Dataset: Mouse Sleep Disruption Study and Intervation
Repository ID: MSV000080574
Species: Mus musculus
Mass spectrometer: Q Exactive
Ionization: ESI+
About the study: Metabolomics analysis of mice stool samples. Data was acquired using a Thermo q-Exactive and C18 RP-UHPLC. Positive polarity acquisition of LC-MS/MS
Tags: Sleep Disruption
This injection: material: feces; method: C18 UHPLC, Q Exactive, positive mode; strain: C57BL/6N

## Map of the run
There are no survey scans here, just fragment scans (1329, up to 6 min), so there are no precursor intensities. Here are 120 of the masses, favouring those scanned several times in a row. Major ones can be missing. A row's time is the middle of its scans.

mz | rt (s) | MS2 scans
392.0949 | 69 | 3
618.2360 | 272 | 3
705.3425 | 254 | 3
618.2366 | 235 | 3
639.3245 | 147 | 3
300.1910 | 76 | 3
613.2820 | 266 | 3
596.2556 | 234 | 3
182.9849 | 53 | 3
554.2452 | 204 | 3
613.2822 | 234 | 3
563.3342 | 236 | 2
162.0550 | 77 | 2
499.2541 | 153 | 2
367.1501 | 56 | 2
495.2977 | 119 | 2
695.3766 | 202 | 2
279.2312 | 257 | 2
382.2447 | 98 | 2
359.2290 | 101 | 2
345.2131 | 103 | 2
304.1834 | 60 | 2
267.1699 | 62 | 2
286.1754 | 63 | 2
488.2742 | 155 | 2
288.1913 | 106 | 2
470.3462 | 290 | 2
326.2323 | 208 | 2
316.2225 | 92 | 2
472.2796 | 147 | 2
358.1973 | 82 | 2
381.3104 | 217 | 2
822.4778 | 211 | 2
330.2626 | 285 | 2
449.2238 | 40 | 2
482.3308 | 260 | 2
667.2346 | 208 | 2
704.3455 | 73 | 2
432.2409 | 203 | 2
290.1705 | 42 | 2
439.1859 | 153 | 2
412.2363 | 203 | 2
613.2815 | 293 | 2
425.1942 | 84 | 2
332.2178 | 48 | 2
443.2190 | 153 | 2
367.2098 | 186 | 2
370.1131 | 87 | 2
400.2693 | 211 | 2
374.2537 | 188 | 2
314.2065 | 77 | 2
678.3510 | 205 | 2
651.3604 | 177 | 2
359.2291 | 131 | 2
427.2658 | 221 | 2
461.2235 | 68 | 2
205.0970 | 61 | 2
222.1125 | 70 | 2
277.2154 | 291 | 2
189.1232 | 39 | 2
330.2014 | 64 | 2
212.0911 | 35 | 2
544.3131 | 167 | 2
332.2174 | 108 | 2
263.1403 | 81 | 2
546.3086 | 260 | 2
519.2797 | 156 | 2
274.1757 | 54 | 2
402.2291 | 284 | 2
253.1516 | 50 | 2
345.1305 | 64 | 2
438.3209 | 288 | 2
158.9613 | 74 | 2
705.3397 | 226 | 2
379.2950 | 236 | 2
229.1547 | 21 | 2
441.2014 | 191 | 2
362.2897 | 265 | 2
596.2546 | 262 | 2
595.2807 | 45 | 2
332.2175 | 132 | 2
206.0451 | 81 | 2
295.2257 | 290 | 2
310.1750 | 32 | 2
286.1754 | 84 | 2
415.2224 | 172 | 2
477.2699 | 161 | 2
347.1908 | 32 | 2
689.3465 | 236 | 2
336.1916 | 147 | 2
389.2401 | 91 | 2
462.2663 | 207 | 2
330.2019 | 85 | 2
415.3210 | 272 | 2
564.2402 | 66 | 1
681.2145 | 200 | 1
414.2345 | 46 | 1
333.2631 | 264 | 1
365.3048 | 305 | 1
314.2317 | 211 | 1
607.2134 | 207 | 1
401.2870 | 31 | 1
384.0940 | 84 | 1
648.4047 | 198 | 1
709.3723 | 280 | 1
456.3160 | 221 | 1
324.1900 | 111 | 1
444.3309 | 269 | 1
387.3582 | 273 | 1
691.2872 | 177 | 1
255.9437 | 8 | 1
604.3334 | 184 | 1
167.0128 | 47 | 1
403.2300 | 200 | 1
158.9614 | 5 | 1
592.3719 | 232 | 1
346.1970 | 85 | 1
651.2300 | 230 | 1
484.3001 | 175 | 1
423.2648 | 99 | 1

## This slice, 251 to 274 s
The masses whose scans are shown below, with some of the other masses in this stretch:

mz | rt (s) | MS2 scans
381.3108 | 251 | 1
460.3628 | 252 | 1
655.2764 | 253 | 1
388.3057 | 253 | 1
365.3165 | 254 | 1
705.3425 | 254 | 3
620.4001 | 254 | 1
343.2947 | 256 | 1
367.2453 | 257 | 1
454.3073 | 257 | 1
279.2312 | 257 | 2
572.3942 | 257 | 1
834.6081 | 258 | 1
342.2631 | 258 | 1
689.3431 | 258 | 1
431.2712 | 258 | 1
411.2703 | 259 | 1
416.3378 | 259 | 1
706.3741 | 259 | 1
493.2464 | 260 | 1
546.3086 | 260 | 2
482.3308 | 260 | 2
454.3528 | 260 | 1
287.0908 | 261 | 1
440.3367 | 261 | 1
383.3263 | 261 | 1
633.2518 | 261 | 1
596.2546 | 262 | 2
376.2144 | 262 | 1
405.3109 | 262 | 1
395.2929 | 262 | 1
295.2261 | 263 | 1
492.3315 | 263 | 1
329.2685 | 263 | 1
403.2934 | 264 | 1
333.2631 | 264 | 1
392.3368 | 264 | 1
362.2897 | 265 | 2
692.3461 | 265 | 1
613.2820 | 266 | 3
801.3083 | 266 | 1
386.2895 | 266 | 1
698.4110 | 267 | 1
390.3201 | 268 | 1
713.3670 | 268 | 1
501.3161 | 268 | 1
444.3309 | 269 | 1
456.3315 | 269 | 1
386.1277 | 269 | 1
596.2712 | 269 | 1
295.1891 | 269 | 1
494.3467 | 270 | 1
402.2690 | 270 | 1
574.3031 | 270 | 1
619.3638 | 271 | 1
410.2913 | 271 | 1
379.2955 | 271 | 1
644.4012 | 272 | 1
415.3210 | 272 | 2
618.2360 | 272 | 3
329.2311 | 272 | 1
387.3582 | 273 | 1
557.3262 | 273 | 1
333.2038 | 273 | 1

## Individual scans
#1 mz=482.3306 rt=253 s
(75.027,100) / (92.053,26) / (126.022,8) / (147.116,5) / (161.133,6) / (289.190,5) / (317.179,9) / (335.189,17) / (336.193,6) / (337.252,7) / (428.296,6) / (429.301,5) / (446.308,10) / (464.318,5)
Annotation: Tentatively CSCCNC(=O)CCC(C)C1CCC2C3C(O)C(O)C4CC(O)CCC4(C)C3CCC12C (C27H47NO4S, [M+H]+).
Peak assignments:
464.318 C27H46NO3S+ loss of H2O
446.308 C27H44NO2S+ loss of 2 H2O
429.301 C24H45O4S+ loss of C3H3N
337.252 C24H33O+
335.189 C19H29NO2S+•
317.179 C16H29O4S+
161.133 C12H17+
147.116 C11H15+
126.022 C2H8NO3S+
92.053 C3H10NS+
75.027 C3H7S+
Chance of each structure for C27H47NO4S [M+H]+:
CSCCNC(=O)CCC(C)C1CCC2C3C(O)C(O)C4CC(O)CCC4(C)C3CCC12C 0.54
CSCCNC(=O)CCC(C)C1CCC2C3C(O)CC4CC(O)CCC4(C)C3CC(O)C12C 0.17
something else 0.29

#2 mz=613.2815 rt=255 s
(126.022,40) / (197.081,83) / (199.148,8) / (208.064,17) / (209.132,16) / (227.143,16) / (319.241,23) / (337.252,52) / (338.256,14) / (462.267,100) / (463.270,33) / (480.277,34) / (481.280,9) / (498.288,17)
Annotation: Tentatively 3-Sulfocholyltaurine, CC(CCC(=O)NCCS(=O)(=O)O)C1CCC2C3C(O)CC4CC(OS(=O)(=O)O)CCC4(C)C3CC(O)C12C or a related isomer (C26H45NO10S2, [M+NH4]+). Class: Steroids and steroid derivatives.
Peak assignments:
480.277 C22H42NO10+
462.267 C22H40NO9+
227.143 C16H19O+
208.064 C7H14NO4S+
199.148 C15H19+
197.081 C10H13O4+
126.022 C2H8NO3S+
Chance of each structure for C26H45NO10S2 [M+NH4]+:
3-Sulfocholyltaurine, CC(CCC(=O)NCCS(=O)(=O)O)C1CCC2C3C(O)CC4CC(OS(=O)(=O)O)CCC4(C)C3CC(O)C12C 0.23
CC(CCC(=O)NCCS(=O)(=O)O)C1CCC2C3C(OS(=O)(=O)O)CC4CC(O)CCC4(C)C3CC(O)C12C 0.14
CC(CCC(=O)NCCS(=O)(=O)O)C1CCC2C3C(O)CC4CC(O)CCC4(C)C3CC(OS(=O)(=O)O)C12C (in silico) 0.03
something else 0.60

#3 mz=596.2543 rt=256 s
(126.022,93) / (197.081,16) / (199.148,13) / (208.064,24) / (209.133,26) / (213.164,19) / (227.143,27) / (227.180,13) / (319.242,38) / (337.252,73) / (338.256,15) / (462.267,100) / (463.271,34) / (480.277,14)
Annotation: Comes out with scan 2, and the two masses fit one molecule, C26H45NO10S2, as [M+NH4]+ there and [M+H]+ here. Tentatively 3-Sulfocholyltaurine, CC(CCC(=O)NCCS(=O)(=O)O)C1CCC2C3C(O)CC4CC(OS(=O)(=O)O)CCC4(C)C3CC(O)C12C or a related isomer (C26H45NO10S2, [M+H]+).
Peak assignments:
462.267 C22H40NO9+
337.252 C24H33O+
319.242 C24H31+
227.180 C17H23+
227.143 C16H19O+
213.164 C16H21+
209.133 C16H17+
208.064 C7H14NO4S+
199.148 C15H19+
197.081 C10H13O4+
126.022 C2H8NO3S+
Chance of each structure for C26H45NO10S2 [M+H]+:
3-Sulfocholyltaurine, CC(CCC(=O)NCCS(=O)(=O)O)C1CCC2C3C(O)CC4CC(OS(=O)(=O)O)CCC4(C)C3CC(O)C12C 0.26
CC(CCC(=O)NCCS(=O)(=O)O)C1CCC2C3C(OS(=O)(=O)O)CC4CC(O)CCC4(C)C3CC(O)C12C 0.13
CC(CCC(=O)NCCS(=O)(=O)O)C1CCC2C3C(OS(=O)(=O)O)C(O)C4CC(O)CCC4(C)C3CCC12C 0.06
something else 0.55

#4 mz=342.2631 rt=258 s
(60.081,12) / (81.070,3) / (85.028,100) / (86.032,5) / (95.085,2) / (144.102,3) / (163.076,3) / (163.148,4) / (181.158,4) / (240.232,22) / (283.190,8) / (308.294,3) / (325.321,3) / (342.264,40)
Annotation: CAR 12:1, C19H35NO4, [M+H]+; acylcarnitine by its class-specific fragments.
Peak assignments:
342.264 precursor
283.190 C16H27O4+ loss of C3H9N
240.232 C15H30NO+
85.028 C4H5O2+
60.081 C3H10N+

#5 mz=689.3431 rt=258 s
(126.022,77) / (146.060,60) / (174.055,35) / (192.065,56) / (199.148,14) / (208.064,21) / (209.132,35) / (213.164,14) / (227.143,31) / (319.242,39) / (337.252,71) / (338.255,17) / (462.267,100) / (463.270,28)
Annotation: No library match. Formula: undetermined.

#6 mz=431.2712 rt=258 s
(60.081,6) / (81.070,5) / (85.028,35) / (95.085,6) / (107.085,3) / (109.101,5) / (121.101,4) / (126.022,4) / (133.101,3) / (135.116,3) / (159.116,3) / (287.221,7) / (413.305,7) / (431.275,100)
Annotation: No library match. Formula: undetermined. Small ions: 159.116 C12H15+, 135.116 C10H15+, 133.101 C10H13+, 121.101 C9H13+, 109.101 C8H13+, 107.085 C8H11+, 95.085 C7H11+, 85.028 C4H5O2+, 81.070 C6H9+, 60.081 C3H10N+. Commonly read as 85.028 (the acylcarnitine marker), though other structures fit.

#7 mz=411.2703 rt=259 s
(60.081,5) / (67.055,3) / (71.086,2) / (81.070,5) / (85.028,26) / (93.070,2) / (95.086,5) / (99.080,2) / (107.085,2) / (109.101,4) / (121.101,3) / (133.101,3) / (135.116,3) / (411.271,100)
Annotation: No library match. Formula: undetermined. Small ions: 135.116 C10H15+, 133.101 C10H13+, 121.101 C9H13+, 109.101 C8H13+, 107.085 C8H11+, 95.086 C7H11+, 93.070 C7H9+, 85.028 C4H5O2+, 81.070 C6H9+, 71.086 C5H11+, 67.055 C5H7+, 60.081 C3H10N+. Commonly read as 85.028 (the acylcarnitine marker), though other structures fit.

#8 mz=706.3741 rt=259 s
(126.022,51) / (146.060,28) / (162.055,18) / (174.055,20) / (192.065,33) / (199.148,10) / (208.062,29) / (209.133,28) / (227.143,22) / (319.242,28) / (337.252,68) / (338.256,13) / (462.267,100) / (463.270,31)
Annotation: Ion formula probably C36H56N3O9S+.
Peak assignments:
227.143 C16H19O+
208.062 C13H8N2O+•
199.148 C15H19+
192.065 C10H10NO3+
174.055 C10H8NO2+
162.055 C9H8NO2+
146.060 C9H8NO+
126.022 C2H8NO3S+

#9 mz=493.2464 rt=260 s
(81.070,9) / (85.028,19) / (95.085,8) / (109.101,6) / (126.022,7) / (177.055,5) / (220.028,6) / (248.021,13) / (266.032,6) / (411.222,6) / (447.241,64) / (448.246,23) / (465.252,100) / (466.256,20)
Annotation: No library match. Formula: undetermined. Neutral losses: CO to 465.252, CH2O2 to 447.241. Small ions: 109.101 C8H13+, 95.085 C7H11+, 85.028 C4H5O2+, 81.070 C6H9+.

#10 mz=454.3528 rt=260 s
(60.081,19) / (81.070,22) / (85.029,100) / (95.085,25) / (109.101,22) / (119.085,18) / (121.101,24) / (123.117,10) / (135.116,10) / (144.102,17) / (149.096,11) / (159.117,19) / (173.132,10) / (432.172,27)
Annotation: Lipid: CAR 19:2;O (C26H47NO5, [M+H]+).
Peak assignments:
173.132 C13H17+
159.117 C12H15+
149.096 C10H13O+
144.102 C7H14NO2+
135.116 C10H15+
123.117 C9H15+
121.101 C9H13+
119.085 C9H11+
109.101 C8H13+
95.085 C7H11+
85.029 C4H5O2+
81.070 C6H9+
60.081 C3H10N+

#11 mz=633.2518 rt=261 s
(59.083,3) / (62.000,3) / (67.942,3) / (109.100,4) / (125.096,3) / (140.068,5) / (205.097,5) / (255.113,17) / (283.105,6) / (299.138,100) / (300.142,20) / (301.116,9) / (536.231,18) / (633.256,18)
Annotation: Ion formula probably C33H37N4O9+.
Peak assignments:
633.256 precursor
536.231 C30H34NO8+ loss of C3H3N3O
301.116 C16H17N2O4+
299.138 C17H19N2O3+
255.113 C15H15N2O2+
205.097 C11H13N2O2+

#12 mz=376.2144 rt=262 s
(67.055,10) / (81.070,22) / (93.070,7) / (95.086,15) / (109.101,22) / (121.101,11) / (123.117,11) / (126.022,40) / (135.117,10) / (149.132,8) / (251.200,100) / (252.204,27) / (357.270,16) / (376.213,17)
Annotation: Tentatively the lipid FA 16:2;O amide of taurine (C18H33NO5S, [M+H]+).
Peak assignments:
376.213 precursor
251.200 C16H27O2+
149.132 C11H17+
135.117 C10H15+
126.022 C2H8NO3S+
123.117 C9H15+
121.101 C9H13+
109.101 C8H13+
95.086 C7H11+
93.070 C7H9+
81.070 C6H9+
67.055 C5H7+

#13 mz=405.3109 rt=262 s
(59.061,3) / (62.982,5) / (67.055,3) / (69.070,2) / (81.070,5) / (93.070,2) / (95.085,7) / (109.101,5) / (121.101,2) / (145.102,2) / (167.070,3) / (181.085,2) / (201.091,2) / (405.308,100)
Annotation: Ion C22H42N2NaO3+, likely [M+Na]+ of C22H42N2O3; structure open. Another ion of the same compound would help confirm this.
Peak assignments:
405.308 precursor
181.085 C10H13O3+
167.070 C9H11O3+
145.102 C11H13+
121.101 C9H13+
109.101 C8H13+
95.085 C7H11+
93.070 C7H9+
81.070 C6H9+
69.070 C5H9+
67.055 C5H7+
59.061 C2H7N2+

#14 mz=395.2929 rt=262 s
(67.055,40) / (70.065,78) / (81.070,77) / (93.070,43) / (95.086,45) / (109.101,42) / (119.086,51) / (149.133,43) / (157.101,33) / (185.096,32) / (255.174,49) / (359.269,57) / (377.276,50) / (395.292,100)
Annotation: Ion formula probably C22H39N2O4+. This scan alone may not settle the call.
Peak assignments:
395.292 precursor
359.269 C22H35N2O2+ loss of 2 H2O
185.096 C13H13O+
157.101 C12H13+
149.133 C11H17+
119.086 C9H11+
109.101 C8H13+
95.086 C7H11+
93.070 C7H9+
81.070 C6H9+
70.065 C4H8N+
67.055 C5H7+

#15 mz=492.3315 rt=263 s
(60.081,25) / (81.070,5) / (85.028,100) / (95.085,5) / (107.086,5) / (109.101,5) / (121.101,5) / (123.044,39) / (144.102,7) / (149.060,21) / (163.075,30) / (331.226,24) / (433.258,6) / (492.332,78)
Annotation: Ion C28H46NO6+, likely [M+H]+ of C28H45NO6; structure open.
Peak assignments:
492.332 precursor
433.258 C25H37O6+ loss of C3H9N
331.226 C21H31O3+
163.075 C10H11O2+
149.060 C9H9O2+
144.102 C7H14NO2+
123.044 C7H7O2+
121.101 C9H13+
109.101 C8H13+
107.086 C8H11+
95.085 C7H11+
85.028 C4H5O2+
81.070 C6H9+
60.081 C3H10N+
Chance of each structure for C28H45NO6 [M+H]+:
C[N+](C)(C)CC(CC(=O)[O-])OC(=O)CCCCCC=CCCCCCCCc1cc(O)cc(O)c1 (in silico) 0.18
something else 0.82

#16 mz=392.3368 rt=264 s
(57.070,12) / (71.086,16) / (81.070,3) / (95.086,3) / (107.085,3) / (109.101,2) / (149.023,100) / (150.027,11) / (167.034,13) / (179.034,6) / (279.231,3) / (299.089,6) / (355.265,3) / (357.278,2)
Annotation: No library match. Formula: undetermined. Small ions: 71.086 C5H11+, 57.070 C4H9+.

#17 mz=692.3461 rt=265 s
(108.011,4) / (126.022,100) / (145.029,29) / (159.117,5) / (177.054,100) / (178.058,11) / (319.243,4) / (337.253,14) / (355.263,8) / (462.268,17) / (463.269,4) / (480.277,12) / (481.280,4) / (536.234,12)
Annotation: Ion C36H54NO10S+, likely [M+H]+ of C36H53NO10S; structure open.
Peak assignments:
536.234 C27H38NO8S+
355.263 C24H35O2+
337.253 C24H33O+
177.054 C10H9O3+
159.117 C12H15+
145.029 C9H5O2+
126.022 C2H8NO3S+

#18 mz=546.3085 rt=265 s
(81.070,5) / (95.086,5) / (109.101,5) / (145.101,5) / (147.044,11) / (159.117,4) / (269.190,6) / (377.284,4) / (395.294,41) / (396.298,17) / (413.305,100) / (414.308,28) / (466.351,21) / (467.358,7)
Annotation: Composition C27H48NO8S+; not identified further. This scan alone may not settle the call.

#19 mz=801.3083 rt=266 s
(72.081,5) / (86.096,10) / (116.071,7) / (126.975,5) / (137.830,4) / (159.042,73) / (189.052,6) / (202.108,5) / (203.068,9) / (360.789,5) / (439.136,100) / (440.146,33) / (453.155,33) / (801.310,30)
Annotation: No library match. Formula: undetermined. Small ions: 116.071 C5H10NO2+, 86.096 C5H12N+, 72.081 C4H10N+.

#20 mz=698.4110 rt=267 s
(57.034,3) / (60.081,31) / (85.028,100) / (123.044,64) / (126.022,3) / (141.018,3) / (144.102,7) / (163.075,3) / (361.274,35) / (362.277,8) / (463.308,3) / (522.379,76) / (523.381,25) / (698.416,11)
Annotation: Ion C36H60NO12+, likely [M+H]+ of C36H59NO12; structure open.
Peak assignments:
698.416 precursor
522.379 C30H52NO6+
361.274 C23H37O3+
144.102 C7H14NO2+
123.044 C7H7O2+
85.028 C4H5O2+
60.081 C3H10N+

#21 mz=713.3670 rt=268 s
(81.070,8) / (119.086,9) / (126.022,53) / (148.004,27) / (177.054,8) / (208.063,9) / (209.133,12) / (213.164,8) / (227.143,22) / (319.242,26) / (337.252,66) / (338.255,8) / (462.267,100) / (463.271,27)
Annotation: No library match. Formula: undetermined. Small ions: 119.086 C9H11+, 81.070 C6H9+.

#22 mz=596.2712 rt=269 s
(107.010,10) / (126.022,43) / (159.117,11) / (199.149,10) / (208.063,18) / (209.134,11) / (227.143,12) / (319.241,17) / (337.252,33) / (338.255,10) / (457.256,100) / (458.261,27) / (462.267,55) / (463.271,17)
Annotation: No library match. Formula: undetermined. Small ions: 159.117 C12H15+.

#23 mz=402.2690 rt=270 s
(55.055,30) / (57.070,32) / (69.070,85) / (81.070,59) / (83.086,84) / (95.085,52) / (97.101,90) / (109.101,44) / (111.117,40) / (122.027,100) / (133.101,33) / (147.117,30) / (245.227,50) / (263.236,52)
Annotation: Ion C21H40NO4S+, likely [M+H]+ of C21H39NO4S; structure open.
Peak assignments:
263.236 C18H31O+
245.227 C18H29+
147.117 C11H15+
133.101 C10H13+
122.027 C3H8NO2S+
111.117 C8H15+
109.101 C8H13+
97.101 C7H13+
95.085 C7H11+
83.086 C6H11+
81.070 C6H9+
69.070 C5H9+
57.070 C4H9+
55.055 C4H7+
Chance of each structure for C21H39NO4S [M+H]+:
4-(2-amino-2-carboxyethyl)sulfanyloctadec-5-enoic acid, CCCCCCCCCCCCC=CC(CCC(=O)O)SCC(N)C(=O)O 0.34
CCCCCCCCC=CCCCCCC(CC(=O)O)SCC(N)C(=O)O (in silico) 0.04
something else 0.62

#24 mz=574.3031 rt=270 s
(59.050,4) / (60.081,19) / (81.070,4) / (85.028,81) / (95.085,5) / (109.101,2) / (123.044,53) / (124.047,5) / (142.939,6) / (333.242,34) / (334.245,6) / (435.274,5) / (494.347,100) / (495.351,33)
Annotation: Ion C28H48NO9S+, likely [M+H]+ of C28H47NO9S; structure open.
Peak assignments:
494.347 C28H48NO6+ loss of SO3
435.274 C25H39O6+
333.242 C21H33O3+
123.044 C7H7O2+
95.085 C7H11+
85.028 C4H5O2+
60.081 C3H10N+
59.050 C3H7O+
Chance of each structure for C28H47NO9S [M+H]+:
C[N+](C)(C)CC(CC(=O)[O-])OC(=O)CCCCCCCCCCCCCCc1cc(O)cc(OS(=O)(=O)O)c1 (in silico) 0.22
something else 0.78

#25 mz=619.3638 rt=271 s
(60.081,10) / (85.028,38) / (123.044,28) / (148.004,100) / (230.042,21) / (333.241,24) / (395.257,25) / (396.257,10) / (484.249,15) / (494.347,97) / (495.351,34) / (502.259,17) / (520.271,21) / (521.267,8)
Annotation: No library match. Formula: undetermined. Small ions: 85.028 C4H5O2+, 60.081 C3H10N+. Commonly read as 85.028 (the acylcarnitine marker), though other structures fit.

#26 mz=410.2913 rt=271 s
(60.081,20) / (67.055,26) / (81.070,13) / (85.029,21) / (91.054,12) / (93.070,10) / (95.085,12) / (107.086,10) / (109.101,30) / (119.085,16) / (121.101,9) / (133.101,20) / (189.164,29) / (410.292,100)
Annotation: CAR 16:3;O, C23H39NO5, [M+H]+; acylcarnitine by its class-specific fragments.
Peak assignments:
410.292 precursor
189.164 C14H21+
133.101 C10H13+
121.101 C9H13+
119.085 C9H11+
109.101 C8H13+
107.086 C8H11+
95.085 C7H11+
93.070 C7H9+
91.054 C7H7+
85.029 C4H5O2+
81.070 C6H9+
67.055 C5H7+
60.081 C3H10N+

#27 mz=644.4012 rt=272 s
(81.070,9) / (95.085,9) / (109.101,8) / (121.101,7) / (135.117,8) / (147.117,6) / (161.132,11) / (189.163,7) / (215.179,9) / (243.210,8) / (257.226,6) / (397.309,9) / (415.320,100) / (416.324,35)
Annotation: Ion C33H58NO11+, likely [M+NH4]+ of C33H54O11; structure open. Class: Steroids and steroid derivatives.
Peak assignments:
415.320 C27H43O3+
257.226 C19H29+
243.210 C18H27+
215.179 C16H23+
189.163 C14H21+
161.132 C12H17+
147.117 C11H15+
135.117 C10H15+
121.101 C9H13+
109.101 C8H13+
95.085 C7H11+
81.070 C6H9+

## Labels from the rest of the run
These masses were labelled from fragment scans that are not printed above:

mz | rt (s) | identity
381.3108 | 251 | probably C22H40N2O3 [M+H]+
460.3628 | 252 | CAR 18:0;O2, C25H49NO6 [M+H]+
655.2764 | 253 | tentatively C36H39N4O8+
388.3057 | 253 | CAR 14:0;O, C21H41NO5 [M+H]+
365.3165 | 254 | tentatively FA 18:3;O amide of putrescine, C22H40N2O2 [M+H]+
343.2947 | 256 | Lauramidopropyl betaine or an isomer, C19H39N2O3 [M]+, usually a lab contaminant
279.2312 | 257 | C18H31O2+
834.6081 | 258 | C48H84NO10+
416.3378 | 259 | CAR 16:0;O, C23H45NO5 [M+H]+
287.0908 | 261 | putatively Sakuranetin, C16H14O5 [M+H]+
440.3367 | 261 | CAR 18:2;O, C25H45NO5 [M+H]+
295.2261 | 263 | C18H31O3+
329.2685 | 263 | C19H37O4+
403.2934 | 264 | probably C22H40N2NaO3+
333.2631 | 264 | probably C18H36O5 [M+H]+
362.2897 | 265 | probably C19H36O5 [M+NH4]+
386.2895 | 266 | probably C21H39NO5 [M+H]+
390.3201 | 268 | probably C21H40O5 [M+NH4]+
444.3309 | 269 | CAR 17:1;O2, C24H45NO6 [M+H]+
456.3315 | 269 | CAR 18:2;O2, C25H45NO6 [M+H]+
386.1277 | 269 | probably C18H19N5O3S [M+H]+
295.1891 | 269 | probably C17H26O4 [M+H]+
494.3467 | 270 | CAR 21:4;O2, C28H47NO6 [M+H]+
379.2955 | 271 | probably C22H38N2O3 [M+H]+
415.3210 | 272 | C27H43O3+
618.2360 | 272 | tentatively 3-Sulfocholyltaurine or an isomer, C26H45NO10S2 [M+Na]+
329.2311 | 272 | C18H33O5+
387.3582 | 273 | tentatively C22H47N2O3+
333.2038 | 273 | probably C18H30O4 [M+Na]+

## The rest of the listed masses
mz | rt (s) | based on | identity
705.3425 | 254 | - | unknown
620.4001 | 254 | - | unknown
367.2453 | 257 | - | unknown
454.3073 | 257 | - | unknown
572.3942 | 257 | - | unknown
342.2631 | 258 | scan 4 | CAR 12:1, C19H35NO4 [M+H]+
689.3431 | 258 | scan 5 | unknown
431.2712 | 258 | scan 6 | unknown
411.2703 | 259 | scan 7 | unknown
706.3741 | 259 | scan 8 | tentatively C36H56N3O9S+
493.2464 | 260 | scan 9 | unknown
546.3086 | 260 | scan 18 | probably C27H48NO8S+
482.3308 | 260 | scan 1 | tentatively CSCCNC(=O)CCC(C)C1CCC2C3C(O)C(O)C4CC(O)CCC4(C)C3CCC12C, C27H47NO4S [M+H]+
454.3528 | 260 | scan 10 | CAR 19:2;O, C26H47NO5 [M+H]+
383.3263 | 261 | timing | probably [M+H]+ of the molecule that gives 405.3109 (C22H42N2O3)
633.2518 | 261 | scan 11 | tentatively C33H37N4O9+
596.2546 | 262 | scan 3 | tentatively 3-Sulfocholyltaurine or an isomer, C26H45NO10S2 [M+H]+
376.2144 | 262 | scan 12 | tentatively FA 16:2;O amide of taurine, C18H33NO5S [M+H]+
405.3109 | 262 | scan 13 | probably C22H42N2O3 [M+Na]+
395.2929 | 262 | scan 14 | tentatively C22H39N2O4+
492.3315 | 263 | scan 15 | probably C28H45NO6 [M+H]+
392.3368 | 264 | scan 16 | unknown
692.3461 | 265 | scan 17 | probably C36H53NO10S [M+H]+
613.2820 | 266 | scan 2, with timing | probably [M+NH4]+ of the molecule that gives 596.2546 (tentatively 3-Sulfocholyltaurine or an isomer)
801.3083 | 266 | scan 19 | unknown
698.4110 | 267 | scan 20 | probably C36H59NO12 [M+H]+
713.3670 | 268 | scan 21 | unknown
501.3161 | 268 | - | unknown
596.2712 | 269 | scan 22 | unknown
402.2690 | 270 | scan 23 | probably C21H39NO4S [M+H]+
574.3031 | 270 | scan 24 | probably C28H47NO9S [M+H]+
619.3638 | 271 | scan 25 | unknown
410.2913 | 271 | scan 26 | CAR 16:3;O, C23H39NO5 [M+H]+
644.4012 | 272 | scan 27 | probably C33H54O11 [M+NH4]+
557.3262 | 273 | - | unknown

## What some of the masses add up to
- At 262 s, 2 masses probably come from one molecule, tentatively 3-Sulfocholyltaurine or an isomer (C26H45NO10S2): 596.2546 [M+H]+ and 613.2820 [M+NH4]+.
- At 262 s, 2 masses probably come from one molecule, C22H42N2O3: 405.3109 [M+Na]+ and 383.3263 [M+H]+.